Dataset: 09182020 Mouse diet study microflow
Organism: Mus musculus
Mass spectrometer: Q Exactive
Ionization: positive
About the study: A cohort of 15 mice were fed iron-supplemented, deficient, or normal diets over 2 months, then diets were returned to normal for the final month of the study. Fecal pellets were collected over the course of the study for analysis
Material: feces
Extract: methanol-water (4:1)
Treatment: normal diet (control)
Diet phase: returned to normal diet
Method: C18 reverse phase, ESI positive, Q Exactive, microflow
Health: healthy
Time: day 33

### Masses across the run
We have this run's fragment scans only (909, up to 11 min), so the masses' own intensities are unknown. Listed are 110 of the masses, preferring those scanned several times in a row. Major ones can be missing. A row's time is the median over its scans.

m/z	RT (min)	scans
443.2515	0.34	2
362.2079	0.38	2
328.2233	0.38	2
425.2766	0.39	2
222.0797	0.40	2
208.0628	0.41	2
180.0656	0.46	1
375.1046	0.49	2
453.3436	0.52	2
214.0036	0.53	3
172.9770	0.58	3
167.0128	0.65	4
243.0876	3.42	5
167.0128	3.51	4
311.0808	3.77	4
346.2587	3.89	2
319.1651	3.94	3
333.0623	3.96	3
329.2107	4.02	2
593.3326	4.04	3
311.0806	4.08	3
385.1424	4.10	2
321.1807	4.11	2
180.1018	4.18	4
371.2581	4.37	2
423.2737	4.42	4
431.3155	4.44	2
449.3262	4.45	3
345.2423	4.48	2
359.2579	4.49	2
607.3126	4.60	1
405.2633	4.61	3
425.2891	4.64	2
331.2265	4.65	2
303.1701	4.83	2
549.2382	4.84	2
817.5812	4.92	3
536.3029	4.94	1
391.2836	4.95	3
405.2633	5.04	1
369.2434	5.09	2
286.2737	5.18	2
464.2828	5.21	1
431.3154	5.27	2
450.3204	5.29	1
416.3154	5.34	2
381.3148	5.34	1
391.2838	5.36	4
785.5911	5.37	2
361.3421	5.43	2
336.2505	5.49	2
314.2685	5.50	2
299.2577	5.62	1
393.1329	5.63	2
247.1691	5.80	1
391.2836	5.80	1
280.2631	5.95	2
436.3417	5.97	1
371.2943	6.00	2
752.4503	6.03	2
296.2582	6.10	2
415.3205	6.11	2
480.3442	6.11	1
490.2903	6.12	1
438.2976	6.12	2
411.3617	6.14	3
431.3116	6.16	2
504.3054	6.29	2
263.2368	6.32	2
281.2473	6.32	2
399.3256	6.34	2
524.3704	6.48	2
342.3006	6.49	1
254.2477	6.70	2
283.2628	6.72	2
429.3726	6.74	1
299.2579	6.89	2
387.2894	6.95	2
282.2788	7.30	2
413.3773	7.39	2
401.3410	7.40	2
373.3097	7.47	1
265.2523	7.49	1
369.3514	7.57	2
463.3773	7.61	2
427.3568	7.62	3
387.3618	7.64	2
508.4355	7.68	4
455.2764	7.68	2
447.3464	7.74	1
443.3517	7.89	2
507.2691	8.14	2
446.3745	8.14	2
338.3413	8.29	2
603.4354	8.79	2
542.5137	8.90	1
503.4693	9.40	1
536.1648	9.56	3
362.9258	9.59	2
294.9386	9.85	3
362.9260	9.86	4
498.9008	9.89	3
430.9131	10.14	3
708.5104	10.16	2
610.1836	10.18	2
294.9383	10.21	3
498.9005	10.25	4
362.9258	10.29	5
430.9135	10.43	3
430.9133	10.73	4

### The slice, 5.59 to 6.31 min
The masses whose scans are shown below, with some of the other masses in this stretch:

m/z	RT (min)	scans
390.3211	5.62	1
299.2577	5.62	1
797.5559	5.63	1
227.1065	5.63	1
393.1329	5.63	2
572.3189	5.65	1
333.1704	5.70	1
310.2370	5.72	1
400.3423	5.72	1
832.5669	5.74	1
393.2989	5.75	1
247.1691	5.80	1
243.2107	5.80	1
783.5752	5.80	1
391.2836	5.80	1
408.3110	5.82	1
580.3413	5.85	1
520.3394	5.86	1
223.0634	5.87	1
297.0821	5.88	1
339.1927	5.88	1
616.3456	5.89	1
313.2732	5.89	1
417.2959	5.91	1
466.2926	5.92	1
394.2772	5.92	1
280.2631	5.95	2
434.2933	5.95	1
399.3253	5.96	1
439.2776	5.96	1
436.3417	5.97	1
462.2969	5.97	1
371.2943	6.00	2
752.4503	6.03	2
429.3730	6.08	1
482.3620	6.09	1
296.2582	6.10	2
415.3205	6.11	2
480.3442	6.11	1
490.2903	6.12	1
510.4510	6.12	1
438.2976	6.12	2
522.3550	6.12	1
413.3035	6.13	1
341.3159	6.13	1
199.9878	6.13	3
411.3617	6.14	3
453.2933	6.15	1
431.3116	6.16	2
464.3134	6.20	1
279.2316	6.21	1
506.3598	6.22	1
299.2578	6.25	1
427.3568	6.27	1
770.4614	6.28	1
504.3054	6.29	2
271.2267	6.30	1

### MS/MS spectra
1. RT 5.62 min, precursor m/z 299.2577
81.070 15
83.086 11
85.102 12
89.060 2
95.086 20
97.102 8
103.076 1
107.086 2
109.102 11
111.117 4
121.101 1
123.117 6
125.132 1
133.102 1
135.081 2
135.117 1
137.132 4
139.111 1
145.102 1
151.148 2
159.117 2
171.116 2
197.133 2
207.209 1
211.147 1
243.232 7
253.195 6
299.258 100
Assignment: Tentatively the lipid MG 15:0 (C18H36O4, [M+H-H2O]+). Confidence 0.61.
Fragment ions:
  299.258 = C18H35O3+ (precursor)
  243.232 = C15H31O2+ (loss of C3H4O)
  159.117 = C12H15+
  151.148 = C11H19+
  145.102 = C11H13+
  139.111 = C9H15O+
  137.132 = C10H17+
  135.117 = C10H15+
  135.081 = C9H11O+
  133.102 = C10H13+
  125.132 = C9H17+
  123.117 = C9H15+
  121.101 = C9H13+
  111.117 = C8H15+
  109.102 = C8H13+
  107.086 = C8H11+
  103.076 = C5H11O2+
  97.102 = C7H13+
  95.086 = C7H11+
  85.102 = C6H13+
  83.086 = C6H11+
  81.070 = C6H9+

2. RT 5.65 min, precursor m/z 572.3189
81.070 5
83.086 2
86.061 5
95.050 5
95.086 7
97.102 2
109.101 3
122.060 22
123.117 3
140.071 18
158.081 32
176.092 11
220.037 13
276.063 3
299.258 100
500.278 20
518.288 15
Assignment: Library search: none. Candidate ion formulas, none certain: C25H51NO11P+, score 0.46; C30H47NNaO8+, score 0.12. Mass differences fit 3 H2O to 518.288. Low-mass fragments fit 158.081 C7H12NO3+, 140.071 C7H10NO2+, 122.060 C7H8NO+, 95.086 C7H11+.

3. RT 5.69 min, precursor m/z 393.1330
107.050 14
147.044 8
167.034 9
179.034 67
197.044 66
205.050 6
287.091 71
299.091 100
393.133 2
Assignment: Ion C23H21O6+, likely [M+H]+ of C23H20O6; structure open. Confidence 1.00. Likely class: Diarylheptanoids.
Fragment ions:
  393.133 = C23H21O6+ (precursor)
  299.091 = C17H15O5+ (loss of C6H6O)
  287.091 = C16H15O5+
  205.050 = C11H9O4+
  197.044 = C9H9O5+
  179.034 = C9H7O4+
  167.034 = C8H7O4+
  147.044 = C9H7O2+
  107.050 = C7H7O+
Candidates for C23H20O6 [M+H]+, with the chance of each:
  COc1cc(O)c(Cc2ccccc2O)c(O)c1C(=O)C=Cc1ccc(O)cc1 0.17
  methylphelligrin A, COc1cc2c(c(O)c1Cc1ccccc1O)C(=O)CC(c1ccc(O)cc1)O2 0.14
  Methylphelligrin B, COc1cc(O)c2c(c1Cc1ccccc1O)OC(c1ccc(O)cc1)CC2=O 0.11
  COc1cc(O)c(Cc2ccccc2O)c2c1C(=O)CC(c1ccc(O)cc1)O2 (in silico) 0.10
  not listed 0.48

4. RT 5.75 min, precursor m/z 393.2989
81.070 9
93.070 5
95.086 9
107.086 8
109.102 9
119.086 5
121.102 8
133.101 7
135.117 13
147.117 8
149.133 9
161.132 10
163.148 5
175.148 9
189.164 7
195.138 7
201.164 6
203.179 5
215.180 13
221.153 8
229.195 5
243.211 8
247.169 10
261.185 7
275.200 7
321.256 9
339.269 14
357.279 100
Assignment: Likely Deoxycholic acid, CC(CCC(=O)O)C1CCC2C3CCC4CC(O)CCC4(C)C3CC(O)C12C or a close isomer (C24H40O4, [M+H]+). Confidence 0.70.
Fragment ions:
  357.279 = C24H37O2+ (loss of 2 H2O)
  339.269 = C24H35O+ (loss of 3 H2O)
  261.185 = C17H25O2+
  247.169 = C16H23O2+
  243.211 = C18H27+
  229.195 = C17H25+
  215.180 = C16H23+
  203.179 = C15H23+
  201.164 = C15H21+
  195.138 = C12H19O2+
  189.164 = C14H21+
  175.148 = C13H19+
  163.148 = C12H19+
  161.132 = C12H17+
  149.133 = C11H17+
  147.117 = C11H15+
  135.117 = C10H15+
  133.101 = C10H13+
  121.102 = C9H13+
  119.086 = C9H11+
  109.102 = C8H13+
  107.086 = C8H11+
  95.086 = C7H11+
  93.070 = C7H9+
  81.070 = C6H9+
Candidates for C24H40O4 [M+H]+, with the chance of each:
  Deoxycholic acid, CC(CCC(=O)O)C1CCC2C3CCC4CC(O)CCC4(C)C3CC(O)C12C 0.38
  Hyodeoxycholic acid, CC(CCC(=O)O)C1CCC2C3CC(O)C4CC(O)CCC4(C)C3CCC12C 0.11
  ChenoDeoxyCholic acid, CC(CCC(=O)O)C1CCC2C3C(O)CC4CC(O)CCC4(C)C3CCC12C 0.11
  CC(CCC(=O)O)C1CCC2C3CCC4CC(O)CCC4(C)C3C(O)CC12C 0.04
  not listed 0.36

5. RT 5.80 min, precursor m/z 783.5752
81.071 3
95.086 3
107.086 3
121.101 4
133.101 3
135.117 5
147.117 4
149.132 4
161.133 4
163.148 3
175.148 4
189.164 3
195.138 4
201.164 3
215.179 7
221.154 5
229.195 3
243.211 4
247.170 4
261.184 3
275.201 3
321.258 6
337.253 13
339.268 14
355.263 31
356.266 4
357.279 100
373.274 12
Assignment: Best ion formula, uncertain: C48H79O8+. Confidence 0.58.
Fragment ions:
  373.274 = C24H37O3+
  357.279 = C24H37O2+
  355.263 = C24H35O2+
  339.268 = C24H35O+
  337.253 = C24H33O+
  321.258 = C24H33+
  247.170 = C16H23O2+
  243.211 = C18H27+
  221.154 = C14H21O2+
  215.179 = C16H23+
  195.138 = C12H19O2+
  161.133 = C12H17+
  135.117 = C10H15+
  121.101 = C9H13+
Candidates for C48H78O8 [M+H]+, with the chance of each:
  CC(CCC(=O)O)C1CCC2C3C(O)CC4CC(OC(=O)CCC(C)C5CCC6C7C(O)CC8CC(O)CCC8(C)C7CC(O)C56C)CCC4(C)C3CCC12C 0.08
  CC(CCC(=O)OC1CCC2(C)C(C1)CC(O)C1C2CC(O)C2(C)C(C(C)CCC(=O)O)CCC12)C1CCC2C3CCC4CC(O)CCC4(C)C3CC(O)C12C 0.03
  not listed 0.89

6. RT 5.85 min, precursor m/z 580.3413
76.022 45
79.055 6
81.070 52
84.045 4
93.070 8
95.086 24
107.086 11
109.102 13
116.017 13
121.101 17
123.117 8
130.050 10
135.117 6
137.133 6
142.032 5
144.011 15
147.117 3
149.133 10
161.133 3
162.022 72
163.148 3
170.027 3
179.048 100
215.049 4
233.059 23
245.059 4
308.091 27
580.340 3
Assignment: Best ion formula, uncertain: C30H50N3O6S+. Confidence 0.89.
Fragment ions:
  580.340 = C30H50N3O6S+ (precursor)
  308.091 = C10H18N3O6S+
  162.022 = C5H8NO3S+
  149.133 = C11H17+
  144.011 = C5H6NO2S+
  142.032 = C6H8NOS+
  137.133 = C10H17+
  135.117 = C10H15+
  130.050 = C5H8NO3+
  123.117 = C9H15+
  121.101 = C9H13+
  116.017 = C4H6NOS+
  109.102 = C8H13+
  107.086 = C8H11+
  95.086 = C7H11+
  93.070 = C7H9+
  81.070 = C6H9+
  79.055 = C6H7+
  76.022 = C2H6NS+

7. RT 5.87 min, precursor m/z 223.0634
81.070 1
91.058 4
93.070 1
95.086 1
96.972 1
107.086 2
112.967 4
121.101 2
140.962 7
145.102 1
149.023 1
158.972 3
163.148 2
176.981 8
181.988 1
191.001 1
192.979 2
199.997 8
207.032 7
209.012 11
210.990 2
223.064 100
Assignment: Likely chromium adduct ion: CrC7H18NO2Na+. Confidence 0.59.

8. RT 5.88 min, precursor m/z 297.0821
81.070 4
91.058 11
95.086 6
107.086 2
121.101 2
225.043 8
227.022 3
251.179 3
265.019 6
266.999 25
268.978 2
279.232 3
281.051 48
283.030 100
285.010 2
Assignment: Likely iron adduct ion: FeC10H25O4S+. Confidence 0.68.

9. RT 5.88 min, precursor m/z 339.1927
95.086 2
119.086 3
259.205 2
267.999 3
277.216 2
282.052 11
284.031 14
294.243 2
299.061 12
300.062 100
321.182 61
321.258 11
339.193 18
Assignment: Composition C20H28NaO3+; not identified further. A better scan would help confirm this. Much of the strong signal is not assigned to this ion.

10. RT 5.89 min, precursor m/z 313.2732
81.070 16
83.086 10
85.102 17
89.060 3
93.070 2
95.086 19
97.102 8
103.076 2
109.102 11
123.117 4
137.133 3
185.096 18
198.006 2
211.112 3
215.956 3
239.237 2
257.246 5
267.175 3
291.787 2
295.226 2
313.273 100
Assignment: Likely the lipid MG 16:0 (C19H38O4, [M+H-H2O]+). Confidence 0.84.
Fragment ions:
  313.273 = C19H37O3+ (precursor)
  239.237 = C16H31O+ (loss of C3H6O2)
  137.133 = C10H17+
  123.117 = C9H15+
  109.102 = C8H13+
  103.076 = C5H11O2+
  97.102 = C7H13+
  95.086 = C7H11+
  93.070 = C7H9+
  85.102 = C6H13+
  83.086 = C6H11+
  81.070 = C6H9+

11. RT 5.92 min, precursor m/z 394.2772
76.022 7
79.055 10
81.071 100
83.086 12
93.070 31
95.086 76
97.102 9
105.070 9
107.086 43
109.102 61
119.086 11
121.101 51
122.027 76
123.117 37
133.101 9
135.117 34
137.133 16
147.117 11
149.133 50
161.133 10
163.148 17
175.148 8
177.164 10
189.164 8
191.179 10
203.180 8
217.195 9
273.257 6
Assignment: [M+H]+ of C23H39NO2S; best candidate, uncertain: S-geranylgeranyl-cysteine, CC(C)=CCCC(C)=CCCC(C)=CCCC(C)=CCSCC(N)C(=O)O. Confidence 0.59.
Fragment ions:
  273.257 = C20H33+
  217.195 = C16H25+
  203.180 = C15H23+
  191.179 = C14H23+
  189.164 = C14H21+
  177.164 = C13H21+
  175.148 = C13H19+
  163.148 = C12H19+
  161.133 = C12H17+
  149.133 = C11H17+
  147.117 = C11H15+
  137.133 = C10H17+
  135.117 = C10H15+
  133.101 = C10H13+
  123.117 = C9H15+
  122.027 = C3H8NO2S+
  121.101 = C9H13+
  119.086 = C9H11+
  109.102 = C8H13+
  107.086 = C8H11+
  105.070 = C8H9+
  97.102 = C7H13+
  95.086 = C7H11+
  93.070 = C7H9+
  83.086 = C6H11+
  81.071 = C6H9+
  79.055 = C6H7+
  76.022 = C2H6NS+
Candidates for C23H39NO2S [M+H]+, with the chance of each:
  S-geranylgeranyl-cysteine, CC(C)=CCCC(C)=CCCC(C)=CCCC(C)=CCSCC(N)C(=O)O 0.59
  CC(C)=CCCC(C)=CCC(C=C(C)CCC=C(C)C)SCC(N)C(=O)O 0.06
  CC(C)=CCCC(C)=CCCC(C)=CCCC(C)=CCNC(CS)C(=O)O 0.05
  CC(C)=CCCC(C)=CCCC(C)=CCCC(C)=CCOC(=O)C(N)CS 0.03
  not listed 0.27

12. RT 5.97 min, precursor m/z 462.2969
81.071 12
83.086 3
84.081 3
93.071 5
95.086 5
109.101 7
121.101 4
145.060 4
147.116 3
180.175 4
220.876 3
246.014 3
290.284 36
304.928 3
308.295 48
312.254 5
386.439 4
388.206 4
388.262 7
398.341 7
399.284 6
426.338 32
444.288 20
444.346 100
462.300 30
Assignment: Best ion formula, uncertain: C23H45NO6P+.

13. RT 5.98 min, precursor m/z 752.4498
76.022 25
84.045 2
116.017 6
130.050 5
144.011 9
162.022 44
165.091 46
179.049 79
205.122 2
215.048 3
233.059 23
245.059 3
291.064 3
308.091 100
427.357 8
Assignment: Ion C39H66N3O9S+, likely [M+H]+ of C39H65N3O9S; structure open. Confidence 0.85.
Fragment ions:
  427.357 = C29H47O2+
  308.091 = C10H18N3O6S+
  165.091 = C10H13O2+
  162.022 = C5H8NO3S+
  144.011 = C5H6NO2S+
  130.050 = C5H8NO3+
  116.017 = C4H6NOS+
  76.022 = C2H6NS+

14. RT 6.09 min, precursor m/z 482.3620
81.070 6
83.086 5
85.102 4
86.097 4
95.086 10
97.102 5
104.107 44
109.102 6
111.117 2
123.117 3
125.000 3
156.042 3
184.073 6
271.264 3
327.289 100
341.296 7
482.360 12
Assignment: Tentatively the lipid LPC O-16:0 (C24H52NO6P, [M+H]+). A better scan would help confirm this. Confidence 0.62.
Fragment ions:
  482.360 = C24H53NO6P+ (precursor)
  327.289 = C20H39O3+
  184.073 = C5H15NO4P+
  109.102 = C8H13+
  104.107 = C5H14NO+
  97.102 = C7H13+
  95.086 = C7H11+
  86.097 = C5H12N+
  83.086 = C6H11+
  81.070 = C6H9+

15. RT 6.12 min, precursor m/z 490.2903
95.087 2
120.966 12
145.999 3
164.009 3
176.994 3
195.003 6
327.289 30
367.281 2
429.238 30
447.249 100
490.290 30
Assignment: Tentatively the lipid LPE 17:0 (C22H46NO7P, [M+Na]+). Confidence 0.97.
Fragment ions:
  490.290 = C22H46NNaO7P+ (precursor)
  447.249 = C20H41NaO7P+ (loss of C2H5N)
  429.238 = C20H39NaO6P+ (loss of C2H7NO)
  327.289 = C20H39O3+
  195.003 = C3H9NaO6P+

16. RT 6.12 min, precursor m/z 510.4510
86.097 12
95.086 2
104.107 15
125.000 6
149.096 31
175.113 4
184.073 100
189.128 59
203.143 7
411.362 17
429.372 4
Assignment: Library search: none. No confident formula. Low-mass fragments fit 149.096 C10H13O+, 104.107 C5H14NO+, 86.097 C5H12N+. Possible markers: 104.107 (choline).

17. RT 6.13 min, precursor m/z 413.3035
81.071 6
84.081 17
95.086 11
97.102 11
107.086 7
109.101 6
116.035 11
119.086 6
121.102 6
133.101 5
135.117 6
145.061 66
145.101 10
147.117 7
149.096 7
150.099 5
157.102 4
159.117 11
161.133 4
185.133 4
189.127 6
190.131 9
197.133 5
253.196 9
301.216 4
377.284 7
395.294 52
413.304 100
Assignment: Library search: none. No confident formula. Mass differences fit H2O to 395.294, 2 H2O to 377.284. Low-mass fragments fit 161.133 C12H17+, 159.117 C12H15+, 157.102 C12H13+, 149.096 C10H13O+, 147.117 C11H15+, 145.061 C5H9N2O3+, 135.117 C10H15+, 133.101 C10H13+, 121.102 C9H13+, 119.086 C9H11+, 116.035 C4H6NO3+, 109.101 C8H13+, 107.086 C8H11+, 95.086 C7H11+.

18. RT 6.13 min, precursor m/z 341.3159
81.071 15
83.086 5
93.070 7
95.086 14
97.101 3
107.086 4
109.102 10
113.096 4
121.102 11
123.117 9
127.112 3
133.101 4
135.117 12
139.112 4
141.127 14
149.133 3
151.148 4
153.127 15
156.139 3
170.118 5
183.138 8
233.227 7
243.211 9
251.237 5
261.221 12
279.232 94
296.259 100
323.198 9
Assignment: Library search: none. Candidate ion formulas, none certain: C20H41N2O2+, score 0.26. Mass differences fit C2H7N to 296.259. Low-mass fragments fit 170.118 C9H16NO2+, 153.127 C10H17O+, 141.127 C9H17O+, 135.117 C10H15+, 123.117 C9H15+, 121.102 C9H13+, 109.102 C8H13+, 95.086 C7H11+, 93.070 C7H9+.

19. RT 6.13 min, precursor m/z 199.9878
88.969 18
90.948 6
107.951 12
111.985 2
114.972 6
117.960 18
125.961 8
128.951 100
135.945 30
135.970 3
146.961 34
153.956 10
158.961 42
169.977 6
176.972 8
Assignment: Likely inorganic or metal-containing ion. Confidence 0.80.

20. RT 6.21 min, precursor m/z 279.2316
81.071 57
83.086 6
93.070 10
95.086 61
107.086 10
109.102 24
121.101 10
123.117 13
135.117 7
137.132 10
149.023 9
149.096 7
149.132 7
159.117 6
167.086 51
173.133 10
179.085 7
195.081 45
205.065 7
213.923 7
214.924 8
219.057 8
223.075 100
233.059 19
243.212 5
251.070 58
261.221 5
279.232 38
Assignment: Composition C18H31O2+; not identified further. A better scan would help confirm this. Much of the strong signal is not assigned to this ion.

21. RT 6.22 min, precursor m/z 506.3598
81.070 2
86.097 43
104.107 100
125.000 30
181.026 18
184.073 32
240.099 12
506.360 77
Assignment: Tentatively the lipid LPC O-18:2 (C26H52NO6P, [M+H]+). Confidence 0.50.
Fragment ions:
  506.360 = C26H53NO6P+ (precursor)
  240.099 = C8H19NO5P+
  184.073 = C5H15NO4P+
  181.026 = C5H10O5P+
  125.000 = C2H6O4P+
  104.107 = C5H14NO+
  86.097 = C5H12N+

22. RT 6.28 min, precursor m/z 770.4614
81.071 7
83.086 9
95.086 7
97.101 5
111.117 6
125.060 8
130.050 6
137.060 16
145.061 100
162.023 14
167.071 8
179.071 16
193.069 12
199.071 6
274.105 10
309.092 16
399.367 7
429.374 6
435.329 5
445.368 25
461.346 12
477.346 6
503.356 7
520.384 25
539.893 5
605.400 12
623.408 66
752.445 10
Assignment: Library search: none. No confident formula. Low-mass fragments fit 167.071 C9H11O3+, 145.061 C5H9N2O3+, 137.060 C8H9O2+, 130.050 C5H8NO3+, 125.060 C7H9O2+, 97.101 C7H13+, 95.086 C7H11+, 83.086 C6H11+.

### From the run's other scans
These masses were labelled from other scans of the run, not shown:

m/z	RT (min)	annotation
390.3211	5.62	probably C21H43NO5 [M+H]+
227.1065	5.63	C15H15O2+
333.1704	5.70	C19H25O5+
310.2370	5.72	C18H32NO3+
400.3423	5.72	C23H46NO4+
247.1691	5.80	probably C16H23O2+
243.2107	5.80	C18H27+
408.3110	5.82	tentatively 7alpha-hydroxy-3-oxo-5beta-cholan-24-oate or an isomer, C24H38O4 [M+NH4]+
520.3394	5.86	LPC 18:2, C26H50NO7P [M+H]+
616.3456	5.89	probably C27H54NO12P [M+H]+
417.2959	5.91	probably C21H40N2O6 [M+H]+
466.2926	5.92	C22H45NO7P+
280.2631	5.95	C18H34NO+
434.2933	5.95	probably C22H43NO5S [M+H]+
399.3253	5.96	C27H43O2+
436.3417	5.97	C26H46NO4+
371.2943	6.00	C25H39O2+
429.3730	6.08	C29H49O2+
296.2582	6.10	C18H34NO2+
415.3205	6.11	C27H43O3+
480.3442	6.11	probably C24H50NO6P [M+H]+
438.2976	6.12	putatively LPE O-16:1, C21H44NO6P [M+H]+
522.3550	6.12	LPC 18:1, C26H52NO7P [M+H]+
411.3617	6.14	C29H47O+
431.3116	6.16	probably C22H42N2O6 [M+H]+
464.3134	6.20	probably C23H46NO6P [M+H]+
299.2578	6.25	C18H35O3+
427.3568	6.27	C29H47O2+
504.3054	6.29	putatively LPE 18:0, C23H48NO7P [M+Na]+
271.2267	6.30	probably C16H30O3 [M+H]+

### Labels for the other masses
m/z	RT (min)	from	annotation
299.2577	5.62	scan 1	tentatively MG 15:0, C18H36O4 [M+H-H2O]+
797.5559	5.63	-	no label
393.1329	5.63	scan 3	probably C23H20O6 [M+H]+
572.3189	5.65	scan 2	no label
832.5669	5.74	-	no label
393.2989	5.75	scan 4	likely Deoxycholic acid or an isomer, C24H40O4 [M+H]+
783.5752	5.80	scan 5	tentatively C48H79O8+
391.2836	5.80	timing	probably [M+H]+ of the molecule that gives 408.3110 (tentatively 7alpha-hydroxy-3-oxo-5beta-cholan-24-oate or an isomer)
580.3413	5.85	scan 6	tentatively C30H50N3O6S+
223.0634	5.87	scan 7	probably a chromium adduct ion
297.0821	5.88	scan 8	probably an iron adduct ion
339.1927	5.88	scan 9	probably C20H28NaO3+ (the spectrum may be mixed)
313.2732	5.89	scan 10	likely MG 16:0, C19H38O4 [M+H-H2O]+
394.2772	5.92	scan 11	tentatively S-geranylgeranyl-cysteine, C23H39NO2S [M+H]+
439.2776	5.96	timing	probably [M+Na]+ of the molecule that gives 417.2959 (C21H40N2O6)
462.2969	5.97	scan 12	tentatively C23H45NO6P+
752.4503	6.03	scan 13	probably C39H65N3O9S [M+H]+
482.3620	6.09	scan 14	tentatively LPC O-16:0, C24H52NO6P [M+H]+
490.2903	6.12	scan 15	tentatively LPE 17:0, C22H46NO7P [M+Na]+
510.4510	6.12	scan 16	no label
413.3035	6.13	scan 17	no label
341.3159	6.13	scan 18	no label
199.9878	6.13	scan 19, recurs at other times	probably an inorganic or metal-containing ion (perhaps background, or a peak's tail)
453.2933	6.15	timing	probably [M+Na]+ of the molecule that gives 431.3116 (C22H42N2O6)
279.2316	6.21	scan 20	probably C18H31O2+ (the spectrum may be mixed)
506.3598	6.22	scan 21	tentatively LPC O-18:2, C26H52NO6P [M+H]+
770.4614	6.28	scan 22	no label

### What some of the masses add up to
- At 5.82 min, 2 masses probably come from one molecule, tentatively 7alpha-hydroxy-3-oxo-5beta-cholan-24-oate or an isomer (C24H38O4): 408.3110 [M+NH4]+ and 391.2836 [M+H]+.
- At 5.91 min, 2 masses probably come from one molecule, C21H40N2O6: 417.2959 [M+H]+ and 439.2776 [M+Na]+.
- At 6.16 min, 2 masses probably come from one molecule, C22H42N2O6: 431.3116 [M+H]+ and 453.2933 [M+Na]+.